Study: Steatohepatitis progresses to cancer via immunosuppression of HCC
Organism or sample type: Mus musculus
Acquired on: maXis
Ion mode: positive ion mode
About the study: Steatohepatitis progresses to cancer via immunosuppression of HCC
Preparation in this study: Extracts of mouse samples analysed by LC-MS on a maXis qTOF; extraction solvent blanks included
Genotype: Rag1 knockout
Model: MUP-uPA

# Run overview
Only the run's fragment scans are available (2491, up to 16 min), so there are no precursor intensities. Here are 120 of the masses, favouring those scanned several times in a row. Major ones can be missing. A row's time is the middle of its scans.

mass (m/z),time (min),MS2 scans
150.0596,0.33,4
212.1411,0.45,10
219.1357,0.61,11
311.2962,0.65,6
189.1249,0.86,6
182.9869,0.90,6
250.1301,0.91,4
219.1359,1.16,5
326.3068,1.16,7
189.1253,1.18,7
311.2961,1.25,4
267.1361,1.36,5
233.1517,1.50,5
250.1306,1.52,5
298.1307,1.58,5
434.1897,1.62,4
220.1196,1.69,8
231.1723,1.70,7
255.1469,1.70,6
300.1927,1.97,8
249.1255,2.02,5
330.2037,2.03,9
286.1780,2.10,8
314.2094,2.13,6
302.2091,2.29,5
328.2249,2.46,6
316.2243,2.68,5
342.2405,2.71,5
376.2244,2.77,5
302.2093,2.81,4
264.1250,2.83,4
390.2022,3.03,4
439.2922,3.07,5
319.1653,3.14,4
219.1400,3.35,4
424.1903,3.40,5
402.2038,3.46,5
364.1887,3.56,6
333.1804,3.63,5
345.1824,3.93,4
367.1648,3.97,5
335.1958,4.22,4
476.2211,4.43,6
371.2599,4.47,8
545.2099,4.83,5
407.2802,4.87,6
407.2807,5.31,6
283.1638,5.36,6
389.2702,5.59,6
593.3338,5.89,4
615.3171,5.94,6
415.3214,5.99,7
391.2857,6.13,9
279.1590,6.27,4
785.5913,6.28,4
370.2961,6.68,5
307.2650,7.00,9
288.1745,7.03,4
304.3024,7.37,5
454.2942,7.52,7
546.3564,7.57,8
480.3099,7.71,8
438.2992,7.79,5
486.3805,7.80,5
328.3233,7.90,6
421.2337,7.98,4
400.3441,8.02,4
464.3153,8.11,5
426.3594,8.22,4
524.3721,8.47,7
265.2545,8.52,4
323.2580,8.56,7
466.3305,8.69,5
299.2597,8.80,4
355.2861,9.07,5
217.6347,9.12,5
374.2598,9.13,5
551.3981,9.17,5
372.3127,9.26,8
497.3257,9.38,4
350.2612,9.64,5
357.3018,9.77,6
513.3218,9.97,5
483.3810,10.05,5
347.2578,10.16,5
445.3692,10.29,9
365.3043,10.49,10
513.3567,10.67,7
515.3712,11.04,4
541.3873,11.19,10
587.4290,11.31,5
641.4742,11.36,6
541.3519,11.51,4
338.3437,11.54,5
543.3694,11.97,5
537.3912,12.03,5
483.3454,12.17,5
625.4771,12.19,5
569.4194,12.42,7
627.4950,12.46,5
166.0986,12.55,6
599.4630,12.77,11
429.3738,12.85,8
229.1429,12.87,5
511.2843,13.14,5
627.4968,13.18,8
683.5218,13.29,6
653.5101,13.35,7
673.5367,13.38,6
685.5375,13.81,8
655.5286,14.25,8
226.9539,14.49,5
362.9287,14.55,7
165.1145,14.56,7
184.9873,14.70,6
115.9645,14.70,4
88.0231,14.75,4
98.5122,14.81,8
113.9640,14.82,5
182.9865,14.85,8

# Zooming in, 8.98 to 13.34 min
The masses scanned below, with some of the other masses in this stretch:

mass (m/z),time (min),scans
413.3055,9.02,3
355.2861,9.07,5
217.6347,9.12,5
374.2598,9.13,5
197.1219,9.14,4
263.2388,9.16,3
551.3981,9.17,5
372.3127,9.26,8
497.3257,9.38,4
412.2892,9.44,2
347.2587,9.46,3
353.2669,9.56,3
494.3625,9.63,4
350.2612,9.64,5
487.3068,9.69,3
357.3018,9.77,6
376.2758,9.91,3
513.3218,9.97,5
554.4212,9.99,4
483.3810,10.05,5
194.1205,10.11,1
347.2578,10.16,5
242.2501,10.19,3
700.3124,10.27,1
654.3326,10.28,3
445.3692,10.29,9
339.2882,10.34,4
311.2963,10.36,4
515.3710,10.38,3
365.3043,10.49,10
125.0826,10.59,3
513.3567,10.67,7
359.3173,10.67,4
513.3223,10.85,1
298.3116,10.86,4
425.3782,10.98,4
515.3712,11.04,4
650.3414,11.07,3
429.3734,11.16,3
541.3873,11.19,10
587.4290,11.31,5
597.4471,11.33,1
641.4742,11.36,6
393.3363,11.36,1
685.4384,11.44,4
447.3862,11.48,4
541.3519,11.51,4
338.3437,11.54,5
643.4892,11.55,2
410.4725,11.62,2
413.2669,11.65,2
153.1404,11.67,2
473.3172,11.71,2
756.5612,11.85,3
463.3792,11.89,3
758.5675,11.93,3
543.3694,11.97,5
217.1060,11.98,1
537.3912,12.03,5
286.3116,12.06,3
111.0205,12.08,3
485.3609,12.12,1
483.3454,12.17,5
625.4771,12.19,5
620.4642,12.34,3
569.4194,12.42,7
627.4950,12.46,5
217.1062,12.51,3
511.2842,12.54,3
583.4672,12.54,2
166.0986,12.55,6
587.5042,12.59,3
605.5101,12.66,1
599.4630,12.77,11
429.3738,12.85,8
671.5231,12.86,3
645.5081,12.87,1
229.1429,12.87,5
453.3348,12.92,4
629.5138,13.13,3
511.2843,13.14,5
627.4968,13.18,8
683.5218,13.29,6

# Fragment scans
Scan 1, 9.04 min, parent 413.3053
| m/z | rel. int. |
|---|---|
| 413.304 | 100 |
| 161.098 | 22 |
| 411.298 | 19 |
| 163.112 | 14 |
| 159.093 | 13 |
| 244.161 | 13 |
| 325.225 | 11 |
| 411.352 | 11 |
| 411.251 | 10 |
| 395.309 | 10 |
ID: The ion is C27H41O3+. A better scan would help confirm this.

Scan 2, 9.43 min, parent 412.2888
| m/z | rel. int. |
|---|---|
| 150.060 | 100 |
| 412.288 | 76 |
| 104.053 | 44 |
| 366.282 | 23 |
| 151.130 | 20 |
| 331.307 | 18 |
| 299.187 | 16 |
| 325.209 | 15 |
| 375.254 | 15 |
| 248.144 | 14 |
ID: Mass differences fit CH2O2 to 366.282. Fragment formulas: 366.282 C22H40NOS+, 150.060 C5H12NO2S+, 104.053 C4H10NS+. Tentatively the lipid FA 18:2 amide of methionine (C23H41NO3S, [M+H]+). Confidence 0.53.

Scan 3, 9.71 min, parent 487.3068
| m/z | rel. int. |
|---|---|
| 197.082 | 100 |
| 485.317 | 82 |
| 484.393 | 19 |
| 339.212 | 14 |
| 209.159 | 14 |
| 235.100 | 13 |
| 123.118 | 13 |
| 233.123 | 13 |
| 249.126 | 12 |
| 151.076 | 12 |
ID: Peaks explained: 339.212 C26H27+, 235.100 C13H15O4+, 197.082 C10H13O4+, 151.076 C9H11O2+, 123.118 C9H15+. Ion formula probably C29H43O6+. Confidence 0.81.

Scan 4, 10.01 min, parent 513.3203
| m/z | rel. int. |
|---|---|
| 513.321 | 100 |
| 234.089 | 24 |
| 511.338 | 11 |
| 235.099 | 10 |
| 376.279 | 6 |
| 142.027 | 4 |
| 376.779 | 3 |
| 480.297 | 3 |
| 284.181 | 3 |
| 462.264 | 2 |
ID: Ion formula probably C29H46NaO6+. A better scan would help confirm this. Confidence 0.70.

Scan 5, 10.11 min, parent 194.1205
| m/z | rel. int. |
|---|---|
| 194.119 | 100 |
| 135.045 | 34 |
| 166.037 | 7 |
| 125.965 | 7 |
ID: The ion is C11H16NO2+. A better scan would help confirm this. Confidence 0.93.

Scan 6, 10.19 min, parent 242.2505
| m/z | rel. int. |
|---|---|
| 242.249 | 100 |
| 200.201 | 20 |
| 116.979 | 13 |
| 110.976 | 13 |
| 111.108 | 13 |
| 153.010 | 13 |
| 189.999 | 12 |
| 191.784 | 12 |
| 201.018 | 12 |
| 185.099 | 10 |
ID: Ion formula probably C15H32NO+. A better scan would help confirm this.

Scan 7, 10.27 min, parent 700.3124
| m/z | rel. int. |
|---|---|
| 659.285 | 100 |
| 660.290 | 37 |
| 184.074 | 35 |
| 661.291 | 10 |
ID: Tentative formulas, best first: C38H47NNaO10+, score 0.15. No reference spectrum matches.

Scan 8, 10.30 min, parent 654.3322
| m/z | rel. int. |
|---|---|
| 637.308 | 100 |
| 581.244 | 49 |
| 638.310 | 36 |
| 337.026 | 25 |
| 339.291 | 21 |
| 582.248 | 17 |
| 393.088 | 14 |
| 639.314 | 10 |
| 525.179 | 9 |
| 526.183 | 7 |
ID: Mass differences fit NH3 to 637.308. Tentative formulas, best first: C36H48NO10+, score 0.21; C42H44N3O4+, score 0.14. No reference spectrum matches.

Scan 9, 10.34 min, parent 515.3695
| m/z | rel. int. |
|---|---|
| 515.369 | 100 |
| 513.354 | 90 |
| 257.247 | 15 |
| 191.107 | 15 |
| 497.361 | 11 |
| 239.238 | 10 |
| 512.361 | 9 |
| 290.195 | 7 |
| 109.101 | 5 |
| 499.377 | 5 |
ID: Mass differences fit H2O to 497.361. Tentative formulas, best first: C27H51N2O7+, score 0.49. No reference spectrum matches.

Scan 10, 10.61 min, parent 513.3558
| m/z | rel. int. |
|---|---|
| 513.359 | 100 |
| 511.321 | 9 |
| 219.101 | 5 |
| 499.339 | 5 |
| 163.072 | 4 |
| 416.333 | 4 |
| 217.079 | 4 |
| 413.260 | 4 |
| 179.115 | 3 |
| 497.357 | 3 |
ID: Ion formula probably C30H50NaO5+. A better scan would help confirm this.

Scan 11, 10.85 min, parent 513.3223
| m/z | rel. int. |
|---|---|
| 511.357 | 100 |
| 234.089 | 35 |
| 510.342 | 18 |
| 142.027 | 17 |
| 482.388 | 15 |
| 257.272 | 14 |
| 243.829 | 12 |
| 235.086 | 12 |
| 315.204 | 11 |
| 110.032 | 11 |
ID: Formula: undetermined. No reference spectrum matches.

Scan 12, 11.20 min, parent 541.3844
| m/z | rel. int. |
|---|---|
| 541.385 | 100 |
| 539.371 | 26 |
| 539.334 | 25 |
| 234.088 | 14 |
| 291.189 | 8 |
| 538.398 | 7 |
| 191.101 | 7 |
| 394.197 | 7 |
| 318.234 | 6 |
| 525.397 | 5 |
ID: Ion formula probably C32H54NaO5+. This ion alone may not settle the call.

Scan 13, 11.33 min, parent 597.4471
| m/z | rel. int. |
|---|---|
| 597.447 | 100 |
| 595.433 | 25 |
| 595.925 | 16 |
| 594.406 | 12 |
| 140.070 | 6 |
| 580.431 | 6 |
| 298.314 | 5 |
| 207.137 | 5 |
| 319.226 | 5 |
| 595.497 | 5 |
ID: Ion formula probably C36H62NaO5+. This ion alone may not settle the call.

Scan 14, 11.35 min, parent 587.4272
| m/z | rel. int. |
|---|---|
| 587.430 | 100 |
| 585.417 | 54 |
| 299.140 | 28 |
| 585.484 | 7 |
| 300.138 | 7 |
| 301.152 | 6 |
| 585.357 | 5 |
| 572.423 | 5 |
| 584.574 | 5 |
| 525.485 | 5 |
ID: Tentative formulas, best first: C31H59N2O8+, score 0.20. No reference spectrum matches.

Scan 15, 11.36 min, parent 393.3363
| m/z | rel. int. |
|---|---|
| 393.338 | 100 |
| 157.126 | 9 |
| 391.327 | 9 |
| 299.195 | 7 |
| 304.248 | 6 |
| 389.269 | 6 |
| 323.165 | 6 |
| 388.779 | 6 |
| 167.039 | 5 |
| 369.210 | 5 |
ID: Ion formula probably C25H45O3+. This ion alone may not settle the call.

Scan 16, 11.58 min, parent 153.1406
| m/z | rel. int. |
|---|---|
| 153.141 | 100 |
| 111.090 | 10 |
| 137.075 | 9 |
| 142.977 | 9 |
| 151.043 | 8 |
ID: Ion formula probably C9H17N2+. A better scan would help confirm this.

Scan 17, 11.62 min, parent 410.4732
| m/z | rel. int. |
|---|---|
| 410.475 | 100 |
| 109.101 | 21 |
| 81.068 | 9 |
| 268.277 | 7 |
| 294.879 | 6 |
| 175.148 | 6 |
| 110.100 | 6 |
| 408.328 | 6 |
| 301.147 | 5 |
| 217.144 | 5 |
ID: Ion formula probably C28H60N+.

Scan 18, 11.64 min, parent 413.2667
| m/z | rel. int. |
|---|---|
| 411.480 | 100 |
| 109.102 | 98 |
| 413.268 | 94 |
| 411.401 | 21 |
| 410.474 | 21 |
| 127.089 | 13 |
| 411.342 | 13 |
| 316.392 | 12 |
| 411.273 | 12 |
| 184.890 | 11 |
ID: Ion formula probably C24H38NaO4+. A better scan would help confirm this.

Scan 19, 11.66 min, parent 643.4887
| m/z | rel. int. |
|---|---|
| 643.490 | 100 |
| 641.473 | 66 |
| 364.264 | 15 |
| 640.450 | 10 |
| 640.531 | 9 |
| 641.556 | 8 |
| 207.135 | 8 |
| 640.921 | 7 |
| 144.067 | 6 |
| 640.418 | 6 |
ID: Ion formula probably C38H68NaO6+. A better scan would help confirm this.

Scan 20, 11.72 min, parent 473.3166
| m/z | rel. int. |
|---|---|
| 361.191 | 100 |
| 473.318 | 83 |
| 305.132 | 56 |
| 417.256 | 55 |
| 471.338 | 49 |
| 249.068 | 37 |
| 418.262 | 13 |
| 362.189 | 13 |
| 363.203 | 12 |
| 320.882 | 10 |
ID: Mass differences fit C4H8 to 417.256. Tentative formulas, best first: C31H41N2O2+, score 0.16. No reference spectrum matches.

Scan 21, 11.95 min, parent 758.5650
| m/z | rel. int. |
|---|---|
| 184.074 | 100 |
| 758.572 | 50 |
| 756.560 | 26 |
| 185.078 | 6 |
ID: Tentatively the lipid PC 34:2 (C42H80NO8P, [M+H]+). Confidence 0.52.

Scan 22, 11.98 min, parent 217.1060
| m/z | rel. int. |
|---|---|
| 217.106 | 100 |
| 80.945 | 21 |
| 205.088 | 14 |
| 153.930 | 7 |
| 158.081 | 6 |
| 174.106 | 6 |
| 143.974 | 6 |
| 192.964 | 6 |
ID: Likely inorganic or metal-containing ion. A better scan would help confirm this. Confidence 0.70.

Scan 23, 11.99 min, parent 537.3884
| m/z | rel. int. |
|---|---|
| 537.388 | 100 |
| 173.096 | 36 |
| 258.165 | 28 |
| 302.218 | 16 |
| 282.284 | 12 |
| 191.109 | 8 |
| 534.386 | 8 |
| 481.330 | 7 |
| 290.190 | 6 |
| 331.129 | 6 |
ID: Mass differences fit C4H8 to 481.330. Ion formula probably C33H54NaO4+. This ion alone may not settle the call.

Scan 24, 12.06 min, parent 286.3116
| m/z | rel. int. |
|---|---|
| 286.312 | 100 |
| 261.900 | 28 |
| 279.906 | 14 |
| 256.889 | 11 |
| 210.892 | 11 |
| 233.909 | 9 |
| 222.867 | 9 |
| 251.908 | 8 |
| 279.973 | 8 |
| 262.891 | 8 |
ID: Ion formula probably C18H40NO+. A better scan would help confirm this.

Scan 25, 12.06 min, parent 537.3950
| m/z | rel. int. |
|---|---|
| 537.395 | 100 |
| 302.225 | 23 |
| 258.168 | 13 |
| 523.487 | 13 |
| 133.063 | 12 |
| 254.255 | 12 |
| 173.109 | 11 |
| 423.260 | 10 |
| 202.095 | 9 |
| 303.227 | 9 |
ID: Ion formula probably C33H54NaO4+. This ion alone may not settle the call.

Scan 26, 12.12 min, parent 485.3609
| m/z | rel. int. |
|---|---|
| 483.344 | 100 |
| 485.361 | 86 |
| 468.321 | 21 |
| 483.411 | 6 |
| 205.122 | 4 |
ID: Ion formula probably C29H50NaO4+. A better scan would help confirm this.

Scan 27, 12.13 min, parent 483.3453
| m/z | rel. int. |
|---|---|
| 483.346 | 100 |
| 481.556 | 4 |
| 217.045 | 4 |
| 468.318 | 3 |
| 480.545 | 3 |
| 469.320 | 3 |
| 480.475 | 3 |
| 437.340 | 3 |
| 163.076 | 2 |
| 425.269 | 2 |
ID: Mass differences fit CH2O2 to 437.340. Ion formula probably C31H47O4+. A better scan would help confirm this.

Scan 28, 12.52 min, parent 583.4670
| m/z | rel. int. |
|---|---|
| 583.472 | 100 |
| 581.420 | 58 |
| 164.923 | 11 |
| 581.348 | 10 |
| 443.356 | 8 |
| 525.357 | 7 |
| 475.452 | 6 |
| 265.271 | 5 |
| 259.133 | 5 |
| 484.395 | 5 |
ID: Ion formula probably C36H64NaO4+. This ion alone may not settle the call.

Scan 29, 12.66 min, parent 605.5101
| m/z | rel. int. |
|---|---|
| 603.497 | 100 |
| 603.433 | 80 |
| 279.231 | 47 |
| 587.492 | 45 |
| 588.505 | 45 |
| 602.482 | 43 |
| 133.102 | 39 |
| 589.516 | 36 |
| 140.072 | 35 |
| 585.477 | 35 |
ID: Ion formula probably C38H69O5+. A better scan would help confirm this.

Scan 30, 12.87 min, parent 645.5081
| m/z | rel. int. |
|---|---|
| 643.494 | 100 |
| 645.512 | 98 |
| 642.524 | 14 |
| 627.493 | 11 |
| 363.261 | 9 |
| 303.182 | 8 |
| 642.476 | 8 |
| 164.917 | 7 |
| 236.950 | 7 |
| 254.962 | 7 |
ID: Ion formula probably C40H69O6+. A better scan would help confirm this.

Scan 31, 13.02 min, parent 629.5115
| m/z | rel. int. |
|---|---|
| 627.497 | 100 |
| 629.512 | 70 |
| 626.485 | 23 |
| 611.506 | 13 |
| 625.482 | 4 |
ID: Mass differences fit H2O to 611.506. Ion formula probably C38H70NaO5+.

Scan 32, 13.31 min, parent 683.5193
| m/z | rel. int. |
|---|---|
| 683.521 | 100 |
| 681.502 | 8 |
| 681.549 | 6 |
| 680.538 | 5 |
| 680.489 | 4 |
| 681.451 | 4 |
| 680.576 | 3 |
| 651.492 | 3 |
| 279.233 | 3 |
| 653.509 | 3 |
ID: Mass differences fit CH2O to 653.509, CH4O to 651.492. Formula: undetermined. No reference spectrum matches.

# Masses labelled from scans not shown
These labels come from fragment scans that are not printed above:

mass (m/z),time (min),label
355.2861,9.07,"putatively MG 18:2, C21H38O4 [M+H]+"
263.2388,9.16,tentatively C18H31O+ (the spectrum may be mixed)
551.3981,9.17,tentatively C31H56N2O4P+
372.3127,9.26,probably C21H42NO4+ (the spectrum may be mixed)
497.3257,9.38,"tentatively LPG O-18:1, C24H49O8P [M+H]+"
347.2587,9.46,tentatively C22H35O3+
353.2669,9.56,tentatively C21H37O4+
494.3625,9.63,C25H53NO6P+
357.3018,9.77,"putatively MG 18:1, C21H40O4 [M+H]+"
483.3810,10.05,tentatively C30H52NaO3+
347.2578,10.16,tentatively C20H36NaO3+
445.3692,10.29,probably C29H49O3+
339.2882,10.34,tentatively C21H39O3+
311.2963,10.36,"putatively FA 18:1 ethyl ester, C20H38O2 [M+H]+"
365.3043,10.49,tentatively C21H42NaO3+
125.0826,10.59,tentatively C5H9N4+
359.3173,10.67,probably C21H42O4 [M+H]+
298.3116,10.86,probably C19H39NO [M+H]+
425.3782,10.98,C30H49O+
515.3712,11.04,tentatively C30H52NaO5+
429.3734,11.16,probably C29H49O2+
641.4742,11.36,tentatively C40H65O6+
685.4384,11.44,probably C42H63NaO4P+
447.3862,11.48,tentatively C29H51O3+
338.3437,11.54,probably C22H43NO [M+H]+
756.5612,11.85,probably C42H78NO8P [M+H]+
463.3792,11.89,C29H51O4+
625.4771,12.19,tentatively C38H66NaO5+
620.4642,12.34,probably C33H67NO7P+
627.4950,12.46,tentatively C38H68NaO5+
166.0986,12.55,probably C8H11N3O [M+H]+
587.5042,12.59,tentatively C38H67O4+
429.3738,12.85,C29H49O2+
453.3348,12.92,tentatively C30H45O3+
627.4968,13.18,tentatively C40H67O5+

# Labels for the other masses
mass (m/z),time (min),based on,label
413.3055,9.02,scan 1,probably C27H41O3+
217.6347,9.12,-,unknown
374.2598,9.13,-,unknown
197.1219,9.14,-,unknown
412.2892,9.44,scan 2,"tentatively FA 18:2 amide of methionine, C23H41NO3S [M+H]+"
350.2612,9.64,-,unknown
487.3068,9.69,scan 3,tentatively C29H43O6+
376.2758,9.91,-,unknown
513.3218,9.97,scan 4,tentatively C29H46NaO6+
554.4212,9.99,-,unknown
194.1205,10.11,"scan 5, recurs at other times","probably C11H16NO2+ (perhaps background, or a peak's tail)"
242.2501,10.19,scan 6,tentatively C15H32NO+
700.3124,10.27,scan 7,unknown
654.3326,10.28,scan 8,unknown
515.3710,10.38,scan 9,unknown
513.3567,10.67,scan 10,tentatively C30H50NaO5+
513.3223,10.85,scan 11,unknown
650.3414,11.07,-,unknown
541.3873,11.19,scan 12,tentatively C32H54NaO5+
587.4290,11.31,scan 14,unknown
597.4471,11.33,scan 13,tentatively C36H62NaO5+
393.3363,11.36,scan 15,tentatively C25H45O3+
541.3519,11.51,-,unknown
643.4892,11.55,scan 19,tentatively C38H68NaO6+
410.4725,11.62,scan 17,tentatively C28H60N+
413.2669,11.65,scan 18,tentatively C24H38NaO4+
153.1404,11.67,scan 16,tentatively C9H17N2+
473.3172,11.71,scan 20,unknown
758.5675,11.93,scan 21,"tentatively PC 34:2, C42H80NO8P [M+H]+"
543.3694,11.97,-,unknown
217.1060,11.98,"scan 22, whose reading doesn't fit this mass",unknown
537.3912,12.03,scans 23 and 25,tentatively C33H54NaO4+
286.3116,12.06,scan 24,tentatively C18H40NO+
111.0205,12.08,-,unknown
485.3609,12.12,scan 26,tentatively C29H50NaO4+
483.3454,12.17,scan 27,tentatively C31H47O4+
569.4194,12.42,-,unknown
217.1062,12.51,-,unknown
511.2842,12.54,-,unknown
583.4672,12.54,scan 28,tentatively C36H64NaO4+
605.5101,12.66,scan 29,tentatively C38H69O5+
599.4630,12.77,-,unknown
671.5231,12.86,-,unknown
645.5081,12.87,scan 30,tentatively C40H69O6+
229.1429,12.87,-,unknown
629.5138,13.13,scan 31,tentatively C38H70NaO5+
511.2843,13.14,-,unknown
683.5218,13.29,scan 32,unknown